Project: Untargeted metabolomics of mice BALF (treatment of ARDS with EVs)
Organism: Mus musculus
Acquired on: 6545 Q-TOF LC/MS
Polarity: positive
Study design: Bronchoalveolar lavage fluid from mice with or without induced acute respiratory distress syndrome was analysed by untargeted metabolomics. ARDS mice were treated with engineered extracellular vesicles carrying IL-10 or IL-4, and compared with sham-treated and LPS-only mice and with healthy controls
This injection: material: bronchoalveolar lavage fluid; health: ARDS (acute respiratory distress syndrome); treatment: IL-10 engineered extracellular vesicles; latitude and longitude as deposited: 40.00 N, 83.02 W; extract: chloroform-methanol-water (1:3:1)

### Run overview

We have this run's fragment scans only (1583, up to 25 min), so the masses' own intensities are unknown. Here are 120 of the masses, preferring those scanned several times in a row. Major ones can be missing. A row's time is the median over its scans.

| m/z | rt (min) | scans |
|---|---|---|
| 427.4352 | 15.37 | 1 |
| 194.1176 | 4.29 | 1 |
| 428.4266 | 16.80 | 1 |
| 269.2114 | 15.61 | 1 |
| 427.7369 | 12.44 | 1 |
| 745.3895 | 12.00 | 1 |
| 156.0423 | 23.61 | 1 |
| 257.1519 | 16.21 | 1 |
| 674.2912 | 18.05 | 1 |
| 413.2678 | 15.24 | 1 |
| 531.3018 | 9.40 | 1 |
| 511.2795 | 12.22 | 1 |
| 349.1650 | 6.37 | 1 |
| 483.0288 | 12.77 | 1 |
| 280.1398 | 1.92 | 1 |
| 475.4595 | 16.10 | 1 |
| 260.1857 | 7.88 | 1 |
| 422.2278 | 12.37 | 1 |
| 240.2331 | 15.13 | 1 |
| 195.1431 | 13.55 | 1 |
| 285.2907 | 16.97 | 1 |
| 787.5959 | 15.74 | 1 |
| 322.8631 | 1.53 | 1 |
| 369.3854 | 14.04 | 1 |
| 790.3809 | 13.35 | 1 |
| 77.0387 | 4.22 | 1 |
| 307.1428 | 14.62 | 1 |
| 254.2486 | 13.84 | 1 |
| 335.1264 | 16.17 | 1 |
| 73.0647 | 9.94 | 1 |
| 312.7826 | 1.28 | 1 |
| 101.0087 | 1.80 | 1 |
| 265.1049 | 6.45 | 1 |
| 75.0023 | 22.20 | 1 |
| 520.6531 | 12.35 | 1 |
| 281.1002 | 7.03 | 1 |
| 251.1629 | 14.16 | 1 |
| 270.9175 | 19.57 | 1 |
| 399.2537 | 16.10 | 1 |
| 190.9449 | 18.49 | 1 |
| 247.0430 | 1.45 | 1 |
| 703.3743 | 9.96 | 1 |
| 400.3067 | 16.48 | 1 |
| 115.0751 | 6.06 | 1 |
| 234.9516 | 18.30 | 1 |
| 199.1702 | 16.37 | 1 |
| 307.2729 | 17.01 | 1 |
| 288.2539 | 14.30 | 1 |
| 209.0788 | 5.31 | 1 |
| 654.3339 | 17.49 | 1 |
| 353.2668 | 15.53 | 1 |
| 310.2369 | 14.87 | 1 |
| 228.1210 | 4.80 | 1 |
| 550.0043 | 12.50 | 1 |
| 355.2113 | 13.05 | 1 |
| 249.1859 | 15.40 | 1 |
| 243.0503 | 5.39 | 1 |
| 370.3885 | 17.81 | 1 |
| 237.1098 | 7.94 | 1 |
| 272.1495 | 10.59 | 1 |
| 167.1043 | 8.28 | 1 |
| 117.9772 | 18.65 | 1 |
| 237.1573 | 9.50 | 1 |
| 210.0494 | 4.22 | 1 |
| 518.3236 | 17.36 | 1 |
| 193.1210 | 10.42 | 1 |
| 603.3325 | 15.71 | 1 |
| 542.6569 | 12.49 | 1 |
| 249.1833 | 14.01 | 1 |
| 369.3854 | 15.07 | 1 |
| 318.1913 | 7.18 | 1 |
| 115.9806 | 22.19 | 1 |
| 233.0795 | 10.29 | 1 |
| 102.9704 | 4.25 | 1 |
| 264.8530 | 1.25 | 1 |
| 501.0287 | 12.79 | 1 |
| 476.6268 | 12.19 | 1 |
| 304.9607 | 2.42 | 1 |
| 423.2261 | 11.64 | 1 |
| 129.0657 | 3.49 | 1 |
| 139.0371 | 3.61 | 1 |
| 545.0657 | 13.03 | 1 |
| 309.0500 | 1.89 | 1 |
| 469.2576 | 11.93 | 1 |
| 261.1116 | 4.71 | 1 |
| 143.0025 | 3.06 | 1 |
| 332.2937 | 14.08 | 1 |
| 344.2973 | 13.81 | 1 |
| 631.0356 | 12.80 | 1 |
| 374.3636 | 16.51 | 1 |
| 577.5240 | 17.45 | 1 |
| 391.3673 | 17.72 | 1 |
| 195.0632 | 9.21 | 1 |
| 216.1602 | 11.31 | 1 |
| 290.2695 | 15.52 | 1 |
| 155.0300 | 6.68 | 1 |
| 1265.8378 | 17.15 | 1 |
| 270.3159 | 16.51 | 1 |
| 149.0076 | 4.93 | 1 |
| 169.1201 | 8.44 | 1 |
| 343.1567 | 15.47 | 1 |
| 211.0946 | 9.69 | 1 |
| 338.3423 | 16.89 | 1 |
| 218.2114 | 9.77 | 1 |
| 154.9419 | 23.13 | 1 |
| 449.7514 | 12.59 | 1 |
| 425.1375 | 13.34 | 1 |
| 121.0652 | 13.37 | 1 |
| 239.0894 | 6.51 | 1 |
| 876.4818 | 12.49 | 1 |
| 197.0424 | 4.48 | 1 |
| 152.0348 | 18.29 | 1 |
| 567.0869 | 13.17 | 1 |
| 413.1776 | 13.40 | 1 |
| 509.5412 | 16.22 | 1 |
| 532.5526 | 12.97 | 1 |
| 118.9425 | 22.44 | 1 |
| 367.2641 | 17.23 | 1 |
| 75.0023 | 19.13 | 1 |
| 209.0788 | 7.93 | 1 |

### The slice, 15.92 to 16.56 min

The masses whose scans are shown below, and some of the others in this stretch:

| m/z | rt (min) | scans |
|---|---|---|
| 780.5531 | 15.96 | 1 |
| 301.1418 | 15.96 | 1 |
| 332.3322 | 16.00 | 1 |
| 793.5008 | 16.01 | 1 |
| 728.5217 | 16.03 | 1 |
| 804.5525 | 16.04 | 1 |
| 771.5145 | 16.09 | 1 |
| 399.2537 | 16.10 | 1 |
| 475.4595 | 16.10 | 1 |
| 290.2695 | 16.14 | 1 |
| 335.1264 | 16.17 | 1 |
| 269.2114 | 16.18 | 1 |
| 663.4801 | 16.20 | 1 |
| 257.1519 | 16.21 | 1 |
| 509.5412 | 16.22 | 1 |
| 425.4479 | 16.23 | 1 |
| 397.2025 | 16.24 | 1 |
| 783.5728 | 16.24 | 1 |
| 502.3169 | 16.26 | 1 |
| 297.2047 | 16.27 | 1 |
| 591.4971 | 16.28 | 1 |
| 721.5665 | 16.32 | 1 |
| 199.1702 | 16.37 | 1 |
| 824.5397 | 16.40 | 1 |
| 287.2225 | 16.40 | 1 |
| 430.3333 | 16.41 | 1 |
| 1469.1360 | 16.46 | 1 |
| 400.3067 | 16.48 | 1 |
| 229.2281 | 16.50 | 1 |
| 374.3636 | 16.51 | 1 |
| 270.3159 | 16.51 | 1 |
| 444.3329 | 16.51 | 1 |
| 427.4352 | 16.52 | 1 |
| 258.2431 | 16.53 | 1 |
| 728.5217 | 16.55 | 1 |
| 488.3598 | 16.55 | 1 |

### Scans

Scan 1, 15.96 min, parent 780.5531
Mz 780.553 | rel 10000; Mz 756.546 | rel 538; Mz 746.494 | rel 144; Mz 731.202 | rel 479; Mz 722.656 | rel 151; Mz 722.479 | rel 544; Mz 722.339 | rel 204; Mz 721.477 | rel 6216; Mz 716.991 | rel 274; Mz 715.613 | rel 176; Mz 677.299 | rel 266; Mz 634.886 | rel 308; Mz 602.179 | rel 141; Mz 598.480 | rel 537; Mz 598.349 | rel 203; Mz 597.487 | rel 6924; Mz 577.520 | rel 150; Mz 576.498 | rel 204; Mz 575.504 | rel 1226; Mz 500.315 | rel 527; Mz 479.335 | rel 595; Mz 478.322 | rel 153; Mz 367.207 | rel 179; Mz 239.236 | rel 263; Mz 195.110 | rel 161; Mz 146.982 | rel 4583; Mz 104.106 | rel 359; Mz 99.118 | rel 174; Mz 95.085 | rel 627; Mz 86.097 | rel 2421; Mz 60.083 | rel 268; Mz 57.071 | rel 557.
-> A weak lead: PC 34:2, C42H80NO8P, [M+Na]+. Estimated probability 0.56.
Peak assignments:
- 57.071 C4H9+
- 86.097 C5H12N+
- 95.085 C7H11+
- 104.106 C5H14NO+
- 146.982 C2H5NaO4P+
- 721.477 C39H71NaO8P+
- 780.553 C42H80NNaO8P+ precursor

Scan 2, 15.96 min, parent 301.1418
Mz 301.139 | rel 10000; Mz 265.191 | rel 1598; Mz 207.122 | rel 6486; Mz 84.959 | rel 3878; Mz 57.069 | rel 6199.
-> Tentative composition C16H22NaO4+.

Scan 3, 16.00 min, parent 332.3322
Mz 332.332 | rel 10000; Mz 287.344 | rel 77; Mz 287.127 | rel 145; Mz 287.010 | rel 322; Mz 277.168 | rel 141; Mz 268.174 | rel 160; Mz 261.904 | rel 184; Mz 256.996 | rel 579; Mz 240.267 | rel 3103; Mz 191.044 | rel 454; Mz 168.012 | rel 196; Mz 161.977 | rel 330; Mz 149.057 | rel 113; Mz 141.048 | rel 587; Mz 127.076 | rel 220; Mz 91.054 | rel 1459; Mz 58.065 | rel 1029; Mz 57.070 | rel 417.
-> Composition C23H42N+; not identified further.

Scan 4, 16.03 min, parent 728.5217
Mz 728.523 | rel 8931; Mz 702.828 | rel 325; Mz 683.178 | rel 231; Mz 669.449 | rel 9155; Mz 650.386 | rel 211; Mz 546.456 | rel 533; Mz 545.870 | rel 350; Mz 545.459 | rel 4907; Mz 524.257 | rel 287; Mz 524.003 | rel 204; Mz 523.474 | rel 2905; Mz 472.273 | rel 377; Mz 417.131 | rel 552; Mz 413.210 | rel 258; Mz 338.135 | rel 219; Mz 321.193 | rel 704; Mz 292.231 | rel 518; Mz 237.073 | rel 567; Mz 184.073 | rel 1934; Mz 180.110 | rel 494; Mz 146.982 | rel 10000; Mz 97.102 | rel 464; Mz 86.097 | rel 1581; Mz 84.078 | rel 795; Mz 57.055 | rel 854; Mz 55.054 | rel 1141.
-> C38H76NNaO8P+; most likely C38H76NO8P as [M+Na]+. No structure assigned. Estimated probability 0.72. Class: Glycerophospholipids.
Peak assignments:
- 55.054 C4H7+
- 86.097 C5H12N+
- 97.102 C7H13+
- 146.982 C2H5NaO4P+
- 669.449 C35H67NaO8P+
- 728.523 C38H76NNaO8P+ precursor

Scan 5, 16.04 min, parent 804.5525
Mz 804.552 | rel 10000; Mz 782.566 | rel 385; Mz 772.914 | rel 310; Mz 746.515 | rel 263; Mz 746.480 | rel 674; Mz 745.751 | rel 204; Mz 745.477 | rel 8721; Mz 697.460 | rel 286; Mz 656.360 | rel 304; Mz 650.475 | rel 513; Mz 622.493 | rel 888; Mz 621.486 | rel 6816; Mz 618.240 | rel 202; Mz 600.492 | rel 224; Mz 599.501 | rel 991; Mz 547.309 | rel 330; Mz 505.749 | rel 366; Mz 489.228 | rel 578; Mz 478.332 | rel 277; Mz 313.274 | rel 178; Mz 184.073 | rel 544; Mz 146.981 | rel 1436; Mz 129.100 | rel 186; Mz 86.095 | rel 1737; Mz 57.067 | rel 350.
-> C44H80NNaO8P+; most likely C44H80NO8P as [M+Na]+. No structure assigned. Estimated probability 0.70. Class: Glycerophospholipids.
Peak assignments:
- 86.095 C5H12N+
- 146.981 C2H5NaO4P+
- 745.477 C41H71NaO8P+
- 804.552 C44H80NNaO8P+ precursor

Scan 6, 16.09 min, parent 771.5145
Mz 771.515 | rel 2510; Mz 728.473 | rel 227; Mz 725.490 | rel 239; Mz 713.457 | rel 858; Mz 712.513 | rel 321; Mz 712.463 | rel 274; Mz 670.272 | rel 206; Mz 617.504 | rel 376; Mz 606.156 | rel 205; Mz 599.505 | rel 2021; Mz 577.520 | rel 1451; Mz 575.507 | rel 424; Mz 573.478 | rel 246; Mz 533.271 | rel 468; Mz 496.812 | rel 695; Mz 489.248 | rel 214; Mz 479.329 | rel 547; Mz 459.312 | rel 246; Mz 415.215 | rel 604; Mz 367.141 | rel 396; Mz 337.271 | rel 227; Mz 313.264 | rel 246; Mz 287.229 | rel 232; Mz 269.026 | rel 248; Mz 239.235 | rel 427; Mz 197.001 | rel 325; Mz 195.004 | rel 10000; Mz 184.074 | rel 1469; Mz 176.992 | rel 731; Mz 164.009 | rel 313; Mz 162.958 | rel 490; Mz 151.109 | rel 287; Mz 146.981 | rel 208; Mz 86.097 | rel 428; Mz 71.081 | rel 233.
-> C40H77NaO10P+; most likely C40H77O10P as [M+Na]+. No structure assigned. Estimated probability 0.83. Class: Glycerophospholipids.
Peak assignments:
- 176.992 C3H7NaO5P+
- 195.004 C3H9NaO6P+
- 479.329 C26H49NaO4P+
- 575.507 C37H67O4+
- 771.515 C40H77NaO10P+ precursor

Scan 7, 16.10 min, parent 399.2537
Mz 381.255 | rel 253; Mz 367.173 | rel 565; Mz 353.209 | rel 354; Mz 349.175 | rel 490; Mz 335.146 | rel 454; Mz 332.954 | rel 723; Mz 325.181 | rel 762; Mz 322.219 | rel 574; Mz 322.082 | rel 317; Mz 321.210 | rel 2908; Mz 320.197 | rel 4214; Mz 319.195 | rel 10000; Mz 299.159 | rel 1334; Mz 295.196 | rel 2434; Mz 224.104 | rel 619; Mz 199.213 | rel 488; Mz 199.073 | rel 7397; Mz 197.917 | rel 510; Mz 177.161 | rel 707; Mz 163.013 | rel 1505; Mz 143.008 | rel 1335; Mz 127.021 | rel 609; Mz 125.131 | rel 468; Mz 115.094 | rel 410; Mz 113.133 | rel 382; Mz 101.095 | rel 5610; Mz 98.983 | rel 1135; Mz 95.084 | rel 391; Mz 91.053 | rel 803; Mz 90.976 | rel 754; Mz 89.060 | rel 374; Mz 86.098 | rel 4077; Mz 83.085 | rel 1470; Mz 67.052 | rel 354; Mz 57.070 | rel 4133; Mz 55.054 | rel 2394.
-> No confident formula. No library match.

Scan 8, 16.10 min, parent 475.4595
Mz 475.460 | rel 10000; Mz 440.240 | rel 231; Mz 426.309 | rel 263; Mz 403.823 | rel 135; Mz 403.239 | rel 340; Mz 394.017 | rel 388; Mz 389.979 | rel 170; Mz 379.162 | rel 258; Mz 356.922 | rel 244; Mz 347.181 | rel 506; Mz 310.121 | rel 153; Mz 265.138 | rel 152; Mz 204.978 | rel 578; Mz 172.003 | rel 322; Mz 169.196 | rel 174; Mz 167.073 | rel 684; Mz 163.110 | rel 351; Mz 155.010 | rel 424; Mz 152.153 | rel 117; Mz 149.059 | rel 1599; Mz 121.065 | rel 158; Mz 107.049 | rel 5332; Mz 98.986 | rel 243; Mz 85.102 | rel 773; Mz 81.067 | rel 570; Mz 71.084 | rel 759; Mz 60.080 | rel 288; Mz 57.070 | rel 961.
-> No confident formula. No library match.

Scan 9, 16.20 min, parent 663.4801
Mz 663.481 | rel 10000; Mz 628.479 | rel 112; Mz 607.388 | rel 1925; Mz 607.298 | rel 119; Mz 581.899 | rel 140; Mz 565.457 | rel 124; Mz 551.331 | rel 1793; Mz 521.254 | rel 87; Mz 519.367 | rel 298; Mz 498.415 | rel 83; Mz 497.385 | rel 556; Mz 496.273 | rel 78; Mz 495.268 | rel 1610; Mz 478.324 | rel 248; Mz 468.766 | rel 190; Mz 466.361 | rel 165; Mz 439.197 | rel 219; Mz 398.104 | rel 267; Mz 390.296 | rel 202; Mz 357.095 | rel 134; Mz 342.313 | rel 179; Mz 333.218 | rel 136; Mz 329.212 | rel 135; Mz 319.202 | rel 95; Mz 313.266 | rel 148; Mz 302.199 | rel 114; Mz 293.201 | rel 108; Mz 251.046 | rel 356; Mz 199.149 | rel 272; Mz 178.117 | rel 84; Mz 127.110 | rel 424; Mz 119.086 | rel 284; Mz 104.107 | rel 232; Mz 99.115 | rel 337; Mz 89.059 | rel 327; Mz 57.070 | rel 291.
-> Tentative composition C37H68NaO8+. This ion alone may not settle the call.

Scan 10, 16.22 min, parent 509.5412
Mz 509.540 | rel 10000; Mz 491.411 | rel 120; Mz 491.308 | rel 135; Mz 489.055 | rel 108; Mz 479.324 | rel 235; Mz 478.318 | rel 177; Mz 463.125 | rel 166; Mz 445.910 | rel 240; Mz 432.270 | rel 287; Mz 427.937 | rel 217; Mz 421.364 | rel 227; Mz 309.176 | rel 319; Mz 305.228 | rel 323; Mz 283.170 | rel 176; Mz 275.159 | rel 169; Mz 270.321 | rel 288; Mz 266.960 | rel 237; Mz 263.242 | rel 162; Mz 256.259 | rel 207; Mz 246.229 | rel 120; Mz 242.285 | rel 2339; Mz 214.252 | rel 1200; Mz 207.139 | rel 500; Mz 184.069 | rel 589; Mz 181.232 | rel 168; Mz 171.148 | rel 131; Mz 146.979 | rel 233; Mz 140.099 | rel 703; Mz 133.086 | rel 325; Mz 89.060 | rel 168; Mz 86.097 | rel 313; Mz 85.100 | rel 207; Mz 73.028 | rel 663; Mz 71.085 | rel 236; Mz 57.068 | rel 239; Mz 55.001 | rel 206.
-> No confident formula. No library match.

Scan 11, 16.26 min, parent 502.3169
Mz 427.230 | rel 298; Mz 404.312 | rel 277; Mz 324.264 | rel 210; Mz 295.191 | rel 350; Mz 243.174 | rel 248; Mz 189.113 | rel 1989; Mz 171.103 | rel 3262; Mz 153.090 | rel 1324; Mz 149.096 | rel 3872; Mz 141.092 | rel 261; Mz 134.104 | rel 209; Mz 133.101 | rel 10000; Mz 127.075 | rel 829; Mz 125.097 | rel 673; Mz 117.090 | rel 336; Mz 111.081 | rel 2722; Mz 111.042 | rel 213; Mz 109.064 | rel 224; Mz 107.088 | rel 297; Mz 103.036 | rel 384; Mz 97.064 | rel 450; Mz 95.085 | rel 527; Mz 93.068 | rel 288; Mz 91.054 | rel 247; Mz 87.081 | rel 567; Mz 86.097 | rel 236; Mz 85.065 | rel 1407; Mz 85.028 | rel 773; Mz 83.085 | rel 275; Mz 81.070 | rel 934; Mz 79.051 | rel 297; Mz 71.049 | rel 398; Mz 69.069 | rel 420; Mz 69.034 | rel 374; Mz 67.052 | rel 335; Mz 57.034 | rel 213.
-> Likely CCCc1ccc(C2OC(C(O)CO)C3OC(c4ccc(CCC)cc4)OC(CCC)C3O2)cc1 (C29H40O6, [M+NH4]+). Estimated probability 0.79. Class: Benzene and substituted derivatives.
Peak assignments:
- 81.070 C6H9+
- 85.028 C4H5O2+
- 85.065 C5H9O+
- 87.081 C5H11O+
- 95.085 C7H11+
- 97.064 C6H9O+
- 111.081 C7H11O+
- 125.097 C8H13O+
- 127.075 C7H11O2+
- 133.101 C10H13+
- 149.096 C10H13O+
- 153.090 C9H13O2+
- 171.103 C9H15O3+
- 189.113 C9H17O4+
Candidates for C29H40O6 [M+NH4]+, with the chance of each:
- CCCc1ccc(C2OC(C(O)CO)C3OC(c4ccc(CCC)cc4)OC(CCC)C3O2)cc1: 0.79
- other: 0.21

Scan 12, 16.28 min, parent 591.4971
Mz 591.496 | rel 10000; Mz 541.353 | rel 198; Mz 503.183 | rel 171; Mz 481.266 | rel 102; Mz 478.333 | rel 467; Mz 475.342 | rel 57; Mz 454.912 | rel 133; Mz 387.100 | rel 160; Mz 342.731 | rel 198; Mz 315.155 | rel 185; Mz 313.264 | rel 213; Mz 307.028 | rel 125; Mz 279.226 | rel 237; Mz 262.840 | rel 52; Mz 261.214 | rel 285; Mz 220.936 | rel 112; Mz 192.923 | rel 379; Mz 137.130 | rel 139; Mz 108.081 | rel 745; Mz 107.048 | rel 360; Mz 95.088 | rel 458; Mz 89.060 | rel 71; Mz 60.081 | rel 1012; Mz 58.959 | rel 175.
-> No confident formula. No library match.

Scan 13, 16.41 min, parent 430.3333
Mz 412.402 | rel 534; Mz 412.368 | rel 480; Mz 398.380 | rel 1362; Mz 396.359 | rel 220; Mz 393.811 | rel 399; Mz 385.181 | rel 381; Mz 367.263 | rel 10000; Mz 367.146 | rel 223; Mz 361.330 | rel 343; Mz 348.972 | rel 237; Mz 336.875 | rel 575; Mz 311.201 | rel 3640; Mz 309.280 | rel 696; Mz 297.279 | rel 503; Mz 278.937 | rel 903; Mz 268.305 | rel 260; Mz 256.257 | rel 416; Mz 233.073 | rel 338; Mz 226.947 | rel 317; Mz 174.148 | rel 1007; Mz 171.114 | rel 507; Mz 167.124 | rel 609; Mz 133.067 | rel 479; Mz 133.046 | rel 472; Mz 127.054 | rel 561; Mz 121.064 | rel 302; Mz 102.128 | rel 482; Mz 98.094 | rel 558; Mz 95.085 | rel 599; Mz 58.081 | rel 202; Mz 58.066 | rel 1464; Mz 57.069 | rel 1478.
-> Tentative composition C27H44NO3+. Estimated probability 0.83.
Peak assignments:
- 57.069 C4H9+
- 58.066 C3H8N+
- 95.085 C7H11+
- 102.128 C6H16N+
- 127.054 C10H7+
- 174.148 C9H20NO2+
- 297.279 C19H37O2+
- 309.280 C20H37O2+
- 367.263 C25H35O2+

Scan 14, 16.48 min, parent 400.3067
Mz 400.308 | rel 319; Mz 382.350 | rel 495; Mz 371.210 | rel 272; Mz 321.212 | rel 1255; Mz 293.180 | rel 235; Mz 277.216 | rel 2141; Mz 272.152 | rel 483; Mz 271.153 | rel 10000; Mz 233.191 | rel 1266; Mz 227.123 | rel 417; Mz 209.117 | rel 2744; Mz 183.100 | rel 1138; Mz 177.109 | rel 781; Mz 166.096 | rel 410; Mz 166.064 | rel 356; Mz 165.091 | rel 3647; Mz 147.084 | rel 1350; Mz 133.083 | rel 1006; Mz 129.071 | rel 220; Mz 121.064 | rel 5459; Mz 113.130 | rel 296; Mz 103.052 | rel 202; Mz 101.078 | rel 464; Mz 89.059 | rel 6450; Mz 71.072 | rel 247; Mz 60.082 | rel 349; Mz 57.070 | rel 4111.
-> Likely Triton X-45(n=4), CC(C)(C)CC(C)(C)c1ccc(OCCOCCOCCOCCO)cc1 (C22H38O5, [M+NH4]+). Estimated probability 0.78. Class: Benzene and substituted derivatives.
Peak assignments:
- 57.070 C4H9+
- 121.064 C8H9O+
- 165.091 C10H13O2+
- 183.100 C10H15O3+
- 209.117 C12H17O3+
- 271.153 C14H23O5+
- 272.152 C13H22NO5+
- 400.308 C22H42NO5+ precursor
Candidates for C22H38O5 [M+NH4]+, with the chance of each:
- Triton X-45(n=4), CC(C)(C)CC(C)(C)c1ccc(OCCOCCOCCOCCO)cc1: 0.78
- other: 0.22

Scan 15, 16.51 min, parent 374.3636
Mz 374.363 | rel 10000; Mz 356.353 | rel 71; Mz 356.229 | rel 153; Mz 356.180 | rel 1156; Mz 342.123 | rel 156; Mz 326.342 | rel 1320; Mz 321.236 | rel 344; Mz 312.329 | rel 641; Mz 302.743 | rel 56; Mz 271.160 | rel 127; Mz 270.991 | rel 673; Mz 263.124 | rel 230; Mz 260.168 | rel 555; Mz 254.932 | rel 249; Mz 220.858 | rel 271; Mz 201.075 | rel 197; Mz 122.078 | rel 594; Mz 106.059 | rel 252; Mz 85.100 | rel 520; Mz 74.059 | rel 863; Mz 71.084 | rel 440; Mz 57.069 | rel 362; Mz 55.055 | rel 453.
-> Tentative composition C22H48NO3+.

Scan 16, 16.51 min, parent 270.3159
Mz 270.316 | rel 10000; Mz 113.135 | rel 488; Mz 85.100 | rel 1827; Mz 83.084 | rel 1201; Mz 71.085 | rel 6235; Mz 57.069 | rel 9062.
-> Composition C18H40N+; not identified further. Estimated probability 1.00. Class: Organonitrogen compounds.
Peak assignments:
- 57.069 C4H9+
- 71.085 C5H11+
- 85.100 C6H13+
- 270.316 C18H40N+ precursor

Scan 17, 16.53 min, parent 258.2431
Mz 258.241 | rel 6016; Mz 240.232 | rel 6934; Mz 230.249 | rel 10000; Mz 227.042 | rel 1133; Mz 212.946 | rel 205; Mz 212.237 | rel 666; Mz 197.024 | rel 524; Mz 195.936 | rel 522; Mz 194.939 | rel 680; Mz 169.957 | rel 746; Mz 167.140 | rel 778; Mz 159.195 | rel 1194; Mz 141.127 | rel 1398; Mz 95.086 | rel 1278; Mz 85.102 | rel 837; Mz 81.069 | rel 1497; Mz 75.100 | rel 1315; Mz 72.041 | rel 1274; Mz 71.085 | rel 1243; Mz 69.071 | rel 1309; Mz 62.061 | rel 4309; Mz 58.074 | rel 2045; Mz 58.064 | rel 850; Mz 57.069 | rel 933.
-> Fragments are those of a N-acylethanolamine. Mass fits NAE 13:0, C15H31NO2, as [M+H]+.
Peak assignments:
- 57.069 C4H9+
- 62.061 C2H8NO+
- 69.071 C5H9+
- 71.085 C5H11+
- 81.069 C6H9+
- 85.102 C6H13+
- 95.086 C7H11+
- 141.127 C9H17O+
- 212.237 C14H30N+
- 230.249 C14H32NO+
- 240.232 C15H30NO+
- 258.241 C15H32NO2+ precursor

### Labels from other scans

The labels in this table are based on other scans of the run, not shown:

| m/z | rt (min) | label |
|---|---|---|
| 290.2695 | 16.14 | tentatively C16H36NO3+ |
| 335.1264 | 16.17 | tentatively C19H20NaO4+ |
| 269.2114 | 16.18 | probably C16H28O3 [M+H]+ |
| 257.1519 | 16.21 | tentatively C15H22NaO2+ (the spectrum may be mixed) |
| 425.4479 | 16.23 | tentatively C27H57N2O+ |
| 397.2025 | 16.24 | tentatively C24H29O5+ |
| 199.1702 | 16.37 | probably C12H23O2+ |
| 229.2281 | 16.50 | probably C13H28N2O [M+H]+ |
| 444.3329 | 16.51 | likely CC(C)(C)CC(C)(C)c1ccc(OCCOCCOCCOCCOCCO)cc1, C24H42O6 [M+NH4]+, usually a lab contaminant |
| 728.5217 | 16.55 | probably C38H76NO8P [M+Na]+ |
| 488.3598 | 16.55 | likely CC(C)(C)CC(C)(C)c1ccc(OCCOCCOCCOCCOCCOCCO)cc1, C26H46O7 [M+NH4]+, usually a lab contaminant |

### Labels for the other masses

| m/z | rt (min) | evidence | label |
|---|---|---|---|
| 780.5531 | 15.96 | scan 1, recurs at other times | tentatively PC 34:2, C42H80NO8P [M+Na]+ (perhaps background, or a peak's tail) |
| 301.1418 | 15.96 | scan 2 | tentatively C16H22NaO4+ |
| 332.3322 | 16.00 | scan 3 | probably C23H42N+ |
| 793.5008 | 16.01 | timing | probably [M+2Na-H]+ of the molecule that gives 771.5145 (C40H77O10P) |
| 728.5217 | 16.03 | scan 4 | probably C38H76NO8P [M+Na]+ |
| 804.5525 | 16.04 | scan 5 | probably C44H80NO8P [M+Na]+ |
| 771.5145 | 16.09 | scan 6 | probably C40H77O10P [M+Na]+ |
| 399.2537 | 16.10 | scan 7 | not assigned |
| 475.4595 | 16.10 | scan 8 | not assigned |
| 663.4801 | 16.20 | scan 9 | tentatively C37H68NaO8+ |
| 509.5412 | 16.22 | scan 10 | not assigned |
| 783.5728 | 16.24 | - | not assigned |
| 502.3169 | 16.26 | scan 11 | likely CCCc1ccc(C2OC(C(O)CO)C3OC(c4ccc(CCC)cc4)OC(CCC)C3O2)cc1, C29H40O6 [M+NH4]+ |
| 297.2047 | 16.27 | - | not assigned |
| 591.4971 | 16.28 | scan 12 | not assigned |
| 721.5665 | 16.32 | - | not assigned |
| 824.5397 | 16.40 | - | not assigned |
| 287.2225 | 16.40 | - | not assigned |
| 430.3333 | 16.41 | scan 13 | tentatively C27H44NO3+ |
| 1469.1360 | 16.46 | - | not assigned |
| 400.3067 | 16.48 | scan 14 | likely Triton X-45(n=4), C22H38O5 [M+NH4]+, usually a lab contaminant |
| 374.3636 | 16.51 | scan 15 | tentatively C22H48NO3+ |
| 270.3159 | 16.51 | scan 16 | C18H40N+ |
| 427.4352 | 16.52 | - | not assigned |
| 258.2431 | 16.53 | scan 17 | NAE 13:0, C15H31NO2 [M+H]+ |

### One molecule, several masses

- At 16.09 min, 2 masses probably come from one molecule, C40H77O10P: 771.5145 [M+Na]+ and 793.5008 [M+2Na-H]+.